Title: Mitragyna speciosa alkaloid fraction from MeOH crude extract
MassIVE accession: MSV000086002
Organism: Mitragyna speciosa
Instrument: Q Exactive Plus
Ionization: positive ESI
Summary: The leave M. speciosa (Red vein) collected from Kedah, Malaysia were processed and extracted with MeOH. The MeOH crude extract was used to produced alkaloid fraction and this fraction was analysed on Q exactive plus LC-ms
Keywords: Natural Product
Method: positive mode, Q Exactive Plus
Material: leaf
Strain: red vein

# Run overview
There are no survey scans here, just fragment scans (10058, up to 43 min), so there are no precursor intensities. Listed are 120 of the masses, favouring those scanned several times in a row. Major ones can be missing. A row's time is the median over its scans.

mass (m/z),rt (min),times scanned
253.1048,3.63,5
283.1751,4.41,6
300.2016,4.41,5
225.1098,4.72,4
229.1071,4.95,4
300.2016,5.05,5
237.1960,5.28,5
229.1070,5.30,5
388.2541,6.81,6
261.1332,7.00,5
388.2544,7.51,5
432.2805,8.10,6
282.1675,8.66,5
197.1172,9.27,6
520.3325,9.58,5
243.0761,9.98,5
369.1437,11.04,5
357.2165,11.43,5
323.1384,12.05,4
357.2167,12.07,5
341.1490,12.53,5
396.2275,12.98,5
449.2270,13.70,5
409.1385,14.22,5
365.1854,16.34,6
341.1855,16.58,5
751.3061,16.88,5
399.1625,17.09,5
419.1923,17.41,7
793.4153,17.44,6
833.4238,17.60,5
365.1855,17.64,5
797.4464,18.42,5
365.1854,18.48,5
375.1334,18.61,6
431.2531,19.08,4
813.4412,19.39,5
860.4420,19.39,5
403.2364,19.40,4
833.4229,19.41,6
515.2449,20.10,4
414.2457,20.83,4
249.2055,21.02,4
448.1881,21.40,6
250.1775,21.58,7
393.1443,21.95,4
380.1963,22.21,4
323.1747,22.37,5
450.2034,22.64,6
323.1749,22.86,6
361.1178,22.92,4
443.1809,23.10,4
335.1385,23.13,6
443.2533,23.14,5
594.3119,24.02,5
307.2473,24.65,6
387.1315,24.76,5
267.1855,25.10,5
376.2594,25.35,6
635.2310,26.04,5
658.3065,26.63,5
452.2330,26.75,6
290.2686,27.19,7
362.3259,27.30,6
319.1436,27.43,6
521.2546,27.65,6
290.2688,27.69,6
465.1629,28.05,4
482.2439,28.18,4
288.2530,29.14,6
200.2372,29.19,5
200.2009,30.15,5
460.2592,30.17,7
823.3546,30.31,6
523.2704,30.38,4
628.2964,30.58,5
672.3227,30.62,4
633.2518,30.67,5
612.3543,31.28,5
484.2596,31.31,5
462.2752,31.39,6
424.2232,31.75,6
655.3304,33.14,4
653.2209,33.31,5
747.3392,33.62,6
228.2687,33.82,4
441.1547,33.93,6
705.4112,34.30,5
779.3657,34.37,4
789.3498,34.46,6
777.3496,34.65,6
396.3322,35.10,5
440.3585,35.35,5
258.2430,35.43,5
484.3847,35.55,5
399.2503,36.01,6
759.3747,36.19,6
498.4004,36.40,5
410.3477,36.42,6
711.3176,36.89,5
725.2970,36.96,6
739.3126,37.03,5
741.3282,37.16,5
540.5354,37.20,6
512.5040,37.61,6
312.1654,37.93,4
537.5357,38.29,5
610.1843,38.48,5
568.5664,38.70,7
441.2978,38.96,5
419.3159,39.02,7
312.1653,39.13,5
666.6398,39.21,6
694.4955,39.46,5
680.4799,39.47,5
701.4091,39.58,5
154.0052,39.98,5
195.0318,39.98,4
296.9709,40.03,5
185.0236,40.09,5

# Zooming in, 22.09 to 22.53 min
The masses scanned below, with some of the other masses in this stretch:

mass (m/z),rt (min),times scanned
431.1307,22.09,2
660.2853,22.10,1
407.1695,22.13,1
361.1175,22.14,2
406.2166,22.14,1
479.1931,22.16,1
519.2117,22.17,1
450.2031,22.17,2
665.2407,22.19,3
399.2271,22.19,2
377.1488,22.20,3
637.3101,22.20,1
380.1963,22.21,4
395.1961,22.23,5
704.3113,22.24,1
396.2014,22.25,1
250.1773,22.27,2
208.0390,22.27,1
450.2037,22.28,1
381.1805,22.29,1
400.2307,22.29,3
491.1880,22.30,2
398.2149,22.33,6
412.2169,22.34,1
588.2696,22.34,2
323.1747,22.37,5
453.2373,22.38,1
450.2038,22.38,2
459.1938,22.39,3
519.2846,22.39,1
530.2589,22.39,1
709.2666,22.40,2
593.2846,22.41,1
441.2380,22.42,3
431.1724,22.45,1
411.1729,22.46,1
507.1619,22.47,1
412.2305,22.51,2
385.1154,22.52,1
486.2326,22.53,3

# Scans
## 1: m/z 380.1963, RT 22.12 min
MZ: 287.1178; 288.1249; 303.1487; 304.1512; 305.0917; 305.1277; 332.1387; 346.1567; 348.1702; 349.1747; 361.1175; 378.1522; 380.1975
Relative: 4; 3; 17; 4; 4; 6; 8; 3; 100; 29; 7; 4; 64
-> C22H26N3O3+; most likely C22H25N3O3 as [M+H]+. No structure assigned. Confidence 0.94.
Assigned peaks: 287.1178: C19H15N2O+; 303.1487: C20H19N2O+ (loss of C2H7NO2); 305.1277: C19H17N2O2+ (loss of C3H9NO); 332.1387: C20H18N3O2+; 348.1702: C21H22N3O2+ (loss of CH4O); 380.1975: C22H26N3O3+ precursor

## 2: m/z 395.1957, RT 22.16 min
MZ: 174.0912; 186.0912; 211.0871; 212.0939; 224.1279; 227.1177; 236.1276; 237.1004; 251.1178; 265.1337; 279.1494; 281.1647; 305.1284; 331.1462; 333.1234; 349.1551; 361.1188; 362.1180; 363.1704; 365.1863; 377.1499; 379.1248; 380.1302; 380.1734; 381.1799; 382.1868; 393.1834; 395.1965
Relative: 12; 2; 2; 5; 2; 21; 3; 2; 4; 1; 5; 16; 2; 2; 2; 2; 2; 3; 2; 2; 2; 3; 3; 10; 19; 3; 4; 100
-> C23H27N2O4+; most likely C23H26N2O4 as [M+H]+. No structure assigned. Confidence 0.86.
Assigned peaks: 174.0912: C11H12NO+; 186.0912: C12H12NO+; 211.0871: C13H11N2O+; 212.0939: C13H12N2O+•; 224.1279: C12H18NO3+; 227.1177: C14H15N2O+; 236.1276: C13H18NO3+; 237.1004: C12H15NO4+•; 251.1178: C16H15N2O+; 265.1337: C17H17N2O+; 279.1494: C18H19N2O+; 281.1647: C18H21N2O+; 305.1284: C19H17N2O2+ (loss of C4H10O2); 331.1462: C21H19N2O2+; 333.1234: C20H17N2O3+; 349.1551: C21H21N2O3+ (loss of C2H6O); 363.1704: C22H23N2O3+ (loss of CH4O); 365.1863: C22H25N2O3+ (loss of CH2O); 380.1734: C22H24N2O4+•; 381.1799: C22H25N2O4+ (loss of CH2); 382.1868: C22H26N2O4+•; 395.1965: C23H27N2O4+ precursor

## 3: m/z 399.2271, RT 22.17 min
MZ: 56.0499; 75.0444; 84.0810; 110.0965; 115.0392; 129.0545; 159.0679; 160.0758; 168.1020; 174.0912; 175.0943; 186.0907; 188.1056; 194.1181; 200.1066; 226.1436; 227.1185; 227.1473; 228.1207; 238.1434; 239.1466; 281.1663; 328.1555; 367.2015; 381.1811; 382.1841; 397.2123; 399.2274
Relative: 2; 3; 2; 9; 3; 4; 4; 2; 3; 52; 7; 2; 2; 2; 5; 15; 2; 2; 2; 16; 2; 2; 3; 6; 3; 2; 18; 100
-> Level 3: C23H30N2O4 | [M+H]+ | Mitragynine or isomer | CCC1CN2CCc3c([nH]c4cccc(OC)c34)C2CC1C(=COC)C(=O)OC.
Assigned peaks: 75.0444: C3H7O2+; 110.0965: C7H12N+; 129.0545: C6H9O3+; 160.0758: C10H10NO+; 168.1020: C9H14NO2+; 174.0912: C11H12NO+; 186.0907: C12H12NO+; 194.1181: C11H16NO2+; 200.1066: C13H14NO+; 226.1436: C12H20NO3+; 238.1434: C13H20NO3+; 328.1555: C19H22NO4+ (loss of C4H9N); 367.2015: C22H27N2O3+ (loss of CH4O); 399.2274: C23H31N2O4+ precursor

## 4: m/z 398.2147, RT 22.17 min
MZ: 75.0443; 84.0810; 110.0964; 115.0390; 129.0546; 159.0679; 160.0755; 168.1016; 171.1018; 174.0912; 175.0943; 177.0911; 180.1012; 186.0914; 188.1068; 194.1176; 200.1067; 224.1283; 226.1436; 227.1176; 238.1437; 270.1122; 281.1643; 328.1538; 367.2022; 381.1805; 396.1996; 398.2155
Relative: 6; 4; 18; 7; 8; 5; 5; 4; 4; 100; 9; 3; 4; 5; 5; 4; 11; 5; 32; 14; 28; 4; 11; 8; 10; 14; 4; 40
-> C23H29N2O4+; most likely C23H28N2O4 as [M+H]+. No structure assigned. The selected precursor is its M+1 isotope peak. Confidence 0.79.

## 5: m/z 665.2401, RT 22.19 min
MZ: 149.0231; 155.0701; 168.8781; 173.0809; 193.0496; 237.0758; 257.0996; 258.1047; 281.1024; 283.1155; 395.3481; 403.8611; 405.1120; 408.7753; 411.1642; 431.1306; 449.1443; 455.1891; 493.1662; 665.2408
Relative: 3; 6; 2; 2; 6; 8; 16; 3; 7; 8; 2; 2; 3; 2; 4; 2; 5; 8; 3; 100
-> Ranked ion formulas (unconfirmed): C30H42NaO15+, score 0.25. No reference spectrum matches.

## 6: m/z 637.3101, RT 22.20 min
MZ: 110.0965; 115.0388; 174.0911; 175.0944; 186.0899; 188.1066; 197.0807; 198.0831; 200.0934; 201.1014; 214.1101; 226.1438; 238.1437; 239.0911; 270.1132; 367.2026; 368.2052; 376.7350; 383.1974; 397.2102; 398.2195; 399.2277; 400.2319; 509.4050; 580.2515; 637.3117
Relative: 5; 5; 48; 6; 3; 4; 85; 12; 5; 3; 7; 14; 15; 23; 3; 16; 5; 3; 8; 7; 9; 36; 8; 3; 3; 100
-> By mass alone: 115.0388 C5H7O3+, 110.0965 C7H12N+. No formula scored well. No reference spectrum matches.

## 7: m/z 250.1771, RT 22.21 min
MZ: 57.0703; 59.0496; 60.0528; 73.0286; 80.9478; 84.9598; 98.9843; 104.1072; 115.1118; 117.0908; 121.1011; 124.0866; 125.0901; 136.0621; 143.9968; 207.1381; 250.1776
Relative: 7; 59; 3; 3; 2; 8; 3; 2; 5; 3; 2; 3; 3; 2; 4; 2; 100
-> By mass alone: 73.0286 C3H5O2+, 59.0496 C3H7O+, 57.0703 C4H9+. No formula scored well. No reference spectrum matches.

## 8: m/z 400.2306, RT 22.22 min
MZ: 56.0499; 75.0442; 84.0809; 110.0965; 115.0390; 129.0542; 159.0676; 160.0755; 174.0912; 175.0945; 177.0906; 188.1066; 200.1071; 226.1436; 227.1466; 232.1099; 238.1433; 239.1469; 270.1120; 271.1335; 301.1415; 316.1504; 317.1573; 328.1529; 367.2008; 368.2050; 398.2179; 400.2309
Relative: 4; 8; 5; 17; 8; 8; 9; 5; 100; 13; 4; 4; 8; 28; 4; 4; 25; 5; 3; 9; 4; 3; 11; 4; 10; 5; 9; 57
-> [M+H]+ of C23H30N2O4, probably Mitragynine, CCC1CN2CCc3c([nH]c4cccc(OC)c34)C2CC1C(=COC)C(=O)OC. The selected precursor is its M+1 isotope peak. Confidence 0.81.

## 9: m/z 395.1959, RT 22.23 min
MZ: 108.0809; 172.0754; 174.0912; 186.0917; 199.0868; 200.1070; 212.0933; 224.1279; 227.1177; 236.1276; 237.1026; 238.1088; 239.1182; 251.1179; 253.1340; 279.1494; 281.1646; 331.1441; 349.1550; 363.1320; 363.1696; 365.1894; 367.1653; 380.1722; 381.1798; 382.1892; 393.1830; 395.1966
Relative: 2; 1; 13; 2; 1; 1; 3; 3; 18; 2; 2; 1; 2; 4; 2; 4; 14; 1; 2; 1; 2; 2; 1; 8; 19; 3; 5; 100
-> C23H27N2O4+; most likely C23H26N2O4 as [M+H]+. No structure assigned. Confidence 0.87.
Assigned peaks: 108.0809: C7H10N+; 172.0754: C11H10NO+; 174.0912: C11H12NO+; 186.0917: C12H12NO+; 199.0868: C12H11N2O+; 200.1070: C13H14NO+; 212.0933: C13H12N2O+•; 224.1279: C12H18NO3+; 227.1177: C14H15N2O+; 236.1276: C13H18NO3+; 237.1026: C15H13N2O+; 238.1088: C12H16NO4+; 239.1182: C15H15N2O+; 251.1179: C16H15N2O+; 253.1340: C16H17N2O+; 279.1494: C18H19N2O+; 281.1646: C18H21N2O+; 331.1441: C21H19N2O2+; 349.1550: C21H21N2O3+ (loss of C2H6O); 363.1696: C22H23N2O3+ (loss of CH4O); 367.1653: C21H23N2O4+ (loss of C2H4); 380.1722: C22H24N2O4+•; 381.1798: C22H25N2O4+ (loss of CH2); 382.1892: C22H26N2O4+•; 395.1966: C23H27N2O4+ precursor

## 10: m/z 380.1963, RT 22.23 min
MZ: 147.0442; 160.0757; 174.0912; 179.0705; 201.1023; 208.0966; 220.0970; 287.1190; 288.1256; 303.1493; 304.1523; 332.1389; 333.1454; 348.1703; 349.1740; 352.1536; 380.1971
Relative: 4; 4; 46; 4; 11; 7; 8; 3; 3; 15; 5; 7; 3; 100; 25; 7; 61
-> C22H26N3O3+; most likely C22H25N3O3 as [M+H]+. No structure assigned. This scan alone may not settle the call. Confidence 0.86.
Assigned peaks: 174.0912: C11H12NO+; 201.1023: C12H13N2O+; 208.0966: C11H14NO3+; 220.0970: C12H14NO3+; 303.1493: C20H19N2O+ (loss of C2H7NO2); 332.1389: C20H18N3O2+; 348.1703: C21H22N3O2+ (loss of CH4O); 380.1971: C22H26N3O3+ precursor

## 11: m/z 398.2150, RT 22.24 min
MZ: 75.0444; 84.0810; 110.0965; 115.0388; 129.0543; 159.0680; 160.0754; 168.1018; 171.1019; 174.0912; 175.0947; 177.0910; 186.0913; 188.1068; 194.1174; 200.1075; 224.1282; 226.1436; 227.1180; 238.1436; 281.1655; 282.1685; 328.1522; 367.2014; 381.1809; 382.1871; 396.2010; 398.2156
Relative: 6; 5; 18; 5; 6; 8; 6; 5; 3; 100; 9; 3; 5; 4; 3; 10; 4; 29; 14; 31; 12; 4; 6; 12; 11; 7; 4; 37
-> C23H29N2O4+; most likely C23H28N2O4 as [M+H]+. No structure assigned. The selected precursor is its M+1 isotope peak. Confidence 0.76.

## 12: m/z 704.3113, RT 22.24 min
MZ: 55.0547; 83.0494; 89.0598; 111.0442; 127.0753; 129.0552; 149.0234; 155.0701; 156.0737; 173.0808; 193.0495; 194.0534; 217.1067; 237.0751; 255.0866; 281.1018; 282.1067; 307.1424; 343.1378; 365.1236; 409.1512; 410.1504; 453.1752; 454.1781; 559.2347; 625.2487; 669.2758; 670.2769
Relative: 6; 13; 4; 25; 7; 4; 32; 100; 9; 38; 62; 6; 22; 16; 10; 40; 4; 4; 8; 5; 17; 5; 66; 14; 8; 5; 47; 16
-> C32H50NO16+; most likely C32H46O16 as [M+NH4]+. No structure assigned. Confidence 0.93.
Assigned peaks: 55.0547: C4H7+; 83.0494: C5H7O+; 111.0442: C6H7O2+; 127.0753: C7H11O2+; 149.0234: C8H5O3+; 155.0701: C8H11O3+; 173.0808: C8H13O4+; 193.0495: C10H9O4+; 217.1067: C10H17O5+; 237.0751: C12H13O5+; 255.0866: C12H15O6+; 281.1018: C14H17O6+; 343.1378: C16H23O8+; 365.1236: C18H21O8+; 409.1512: C20H25O9+; 410.1504: C12H28NO14+; 453.1752: C22H29O10+; 625.2487: C30H41O14+; 669.2758: C32H45O15+ (loss of H2O + NH3)

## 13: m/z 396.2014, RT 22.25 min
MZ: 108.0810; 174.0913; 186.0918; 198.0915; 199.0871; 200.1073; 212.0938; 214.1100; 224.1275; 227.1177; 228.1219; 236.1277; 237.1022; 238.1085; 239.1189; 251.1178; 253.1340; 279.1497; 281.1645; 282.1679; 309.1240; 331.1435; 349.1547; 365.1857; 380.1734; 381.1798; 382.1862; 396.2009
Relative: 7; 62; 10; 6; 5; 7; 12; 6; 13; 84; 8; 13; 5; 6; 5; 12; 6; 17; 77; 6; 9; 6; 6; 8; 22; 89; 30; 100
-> Tentative composition C23H27N2O4+. The selected precursor is its M+1 isotope peak. Confidence 0.67.

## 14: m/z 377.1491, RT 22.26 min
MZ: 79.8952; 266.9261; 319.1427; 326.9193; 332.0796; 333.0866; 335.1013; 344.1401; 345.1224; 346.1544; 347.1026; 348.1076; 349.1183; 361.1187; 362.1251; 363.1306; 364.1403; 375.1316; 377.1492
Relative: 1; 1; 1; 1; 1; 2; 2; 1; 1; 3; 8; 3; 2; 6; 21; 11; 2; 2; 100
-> Neutral losses: C2H4 to 349.1183, C3H6 to 335.1013. No formula scored well. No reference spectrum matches.

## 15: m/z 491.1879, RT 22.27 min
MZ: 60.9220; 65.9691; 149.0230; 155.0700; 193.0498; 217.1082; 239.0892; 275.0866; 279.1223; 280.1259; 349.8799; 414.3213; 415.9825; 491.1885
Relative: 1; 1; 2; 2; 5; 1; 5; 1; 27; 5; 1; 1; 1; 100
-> Ranked ion formulas (unconfirmed): C29H31O5S+, score 0.24. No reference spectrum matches.

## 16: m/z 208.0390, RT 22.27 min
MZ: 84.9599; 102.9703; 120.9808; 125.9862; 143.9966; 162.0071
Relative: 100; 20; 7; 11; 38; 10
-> Probably not a sample metabolite as such: calcium adduct ion, CaC7H10N3O2+. Confidence 0.80.

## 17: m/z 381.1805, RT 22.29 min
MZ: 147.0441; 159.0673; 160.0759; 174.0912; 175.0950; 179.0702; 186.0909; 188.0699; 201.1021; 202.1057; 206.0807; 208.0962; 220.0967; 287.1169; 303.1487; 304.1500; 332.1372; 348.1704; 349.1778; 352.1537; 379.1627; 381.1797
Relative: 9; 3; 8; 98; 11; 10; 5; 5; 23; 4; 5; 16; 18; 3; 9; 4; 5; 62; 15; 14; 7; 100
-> Tentative composition C22H25N2O4+. May be an in-source fragment. Confidence 0.85.
Assigned peaks: 147.0441: C9H7O2+; 160.0759: C10H10NO+; 174.0912: C11H12NO+; 179.0702: C10H11O3+; 186.0909: C12H12NO+; 188.0699: C11H10NO2+; 201.1021: C12H13N2O+; 206.0807: C11H12NO3+; 208.0962: C11H14NO3+; 220.0967: C12H14NO3+; 303.1487: C20H19N2O+ (loss of C2H6O3); 352.1537: C21H22NO4+ (loss of CH3N); 381.1797: C22H25N2O4+ precursor

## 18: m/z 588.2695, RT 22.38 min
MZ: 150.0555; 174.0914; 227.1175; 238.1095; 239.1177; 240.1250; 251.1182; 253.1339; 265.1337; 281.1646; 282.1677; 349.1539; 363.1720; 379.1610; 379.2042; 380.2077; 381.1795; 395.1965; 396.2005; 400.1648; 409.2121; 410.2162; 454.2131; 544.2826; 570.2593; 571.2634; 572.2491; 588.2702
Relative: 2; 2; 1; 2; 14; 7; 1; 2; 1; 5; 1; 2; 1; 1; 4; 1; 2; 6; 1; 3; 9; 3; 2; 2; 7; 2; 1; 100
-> Neutral losses: H2O to 570.2593, CO2 to 544.2826. Ranked ion formulas (unconfirmed): C33H38N3O7+, score 0.17. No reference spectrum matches.

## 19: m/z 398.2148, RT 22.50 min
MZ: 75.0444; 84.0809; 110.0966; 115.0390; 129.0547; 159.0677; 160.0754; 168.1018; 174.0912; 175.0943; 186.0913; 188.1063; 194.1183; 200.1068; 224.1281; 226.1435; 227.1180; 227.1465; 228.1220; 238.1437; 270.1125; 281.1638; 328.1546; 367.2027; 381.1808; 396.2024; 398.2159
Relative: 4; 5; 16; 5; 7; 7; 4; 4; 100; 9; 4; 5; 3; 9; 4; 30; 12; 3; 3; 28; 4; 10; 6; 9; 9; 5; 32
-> C23H29N2O4+; most likely C23H28N2O4 as [M+H]+. No structure assigned. The selected precursor is its M+1 isotope peak. Confidence 0.81.

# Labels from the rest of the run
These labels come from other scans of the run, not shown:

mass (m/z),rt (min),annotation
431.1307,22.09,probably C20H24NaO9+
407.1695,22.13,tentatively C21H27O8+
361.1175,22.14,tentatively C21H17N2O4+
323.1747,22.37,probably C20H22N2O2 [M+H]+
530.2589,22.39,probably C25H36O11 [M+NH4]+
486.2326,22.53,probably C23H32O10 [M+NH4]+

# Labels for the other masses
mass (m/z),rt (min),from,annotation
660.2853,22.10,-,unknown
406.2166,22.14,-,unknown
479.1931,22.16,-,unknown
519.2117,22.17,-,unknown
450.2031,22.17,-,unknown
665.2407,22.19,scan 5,unknown
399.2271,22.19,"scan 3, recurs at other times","tentatively Mitragynine or an isomer, C23H30N2O4 [M+H]+ (perhaps background, or a peak's tail)"
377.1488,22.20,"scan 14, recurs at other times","unknown (perhaps background, or a peak's tail)"
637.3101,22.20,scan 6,unknown
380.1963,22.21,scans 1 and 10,probably C22H25N3O3 [M+H]+
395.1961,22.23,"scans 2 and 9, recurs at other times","probably C23H26N2O4 [M+H]+ (perhaps background, or a peak's tail)"
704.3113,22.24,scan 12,probably C32H46O16 [M+NH4]+
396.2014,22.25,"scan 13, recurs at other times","perhaps an isotope peak of C23H27N2O4+ (perhaps background, or a peak's tail)"
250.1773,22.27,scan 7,unknown
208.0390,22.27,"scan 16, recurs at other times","probably a calcium adduct ion (perhaps background, or a peak's tail)"
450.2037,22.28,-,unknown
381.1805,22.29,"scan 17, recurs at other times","tentatively C22H25N2O4+ (perhaps background, or a peak's tail)"
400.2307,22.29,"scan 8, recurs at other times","perhaps an isotope peak of C23H31N2O4+ (perhaps background, or a peak's tail)"
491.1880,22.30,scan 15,unknown
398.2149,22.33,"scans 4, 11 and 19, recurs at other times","perhaps an isotope peak of C23H29N2O4+ (perhaps background, or a peak's tail)"
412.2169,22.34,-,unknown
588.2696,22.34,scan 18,unknown
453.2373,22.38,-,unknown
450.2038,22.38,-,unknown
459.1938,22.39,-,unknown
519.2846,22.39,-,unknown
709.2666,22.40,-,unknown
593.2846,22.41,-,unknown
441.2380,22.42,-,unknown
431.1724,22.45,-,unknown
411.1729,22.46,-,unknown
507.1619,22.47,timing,probably [M+K]+ of the molecule that gives 486.2326 (C23H32O10)
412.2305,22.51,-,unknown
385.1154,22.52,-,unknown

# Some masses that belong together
- At 22.53 min, 2 masses probably come from one molecule, C23H32O10: 486.2326 [M+NH4]+ and 507.1619 [M+K]+.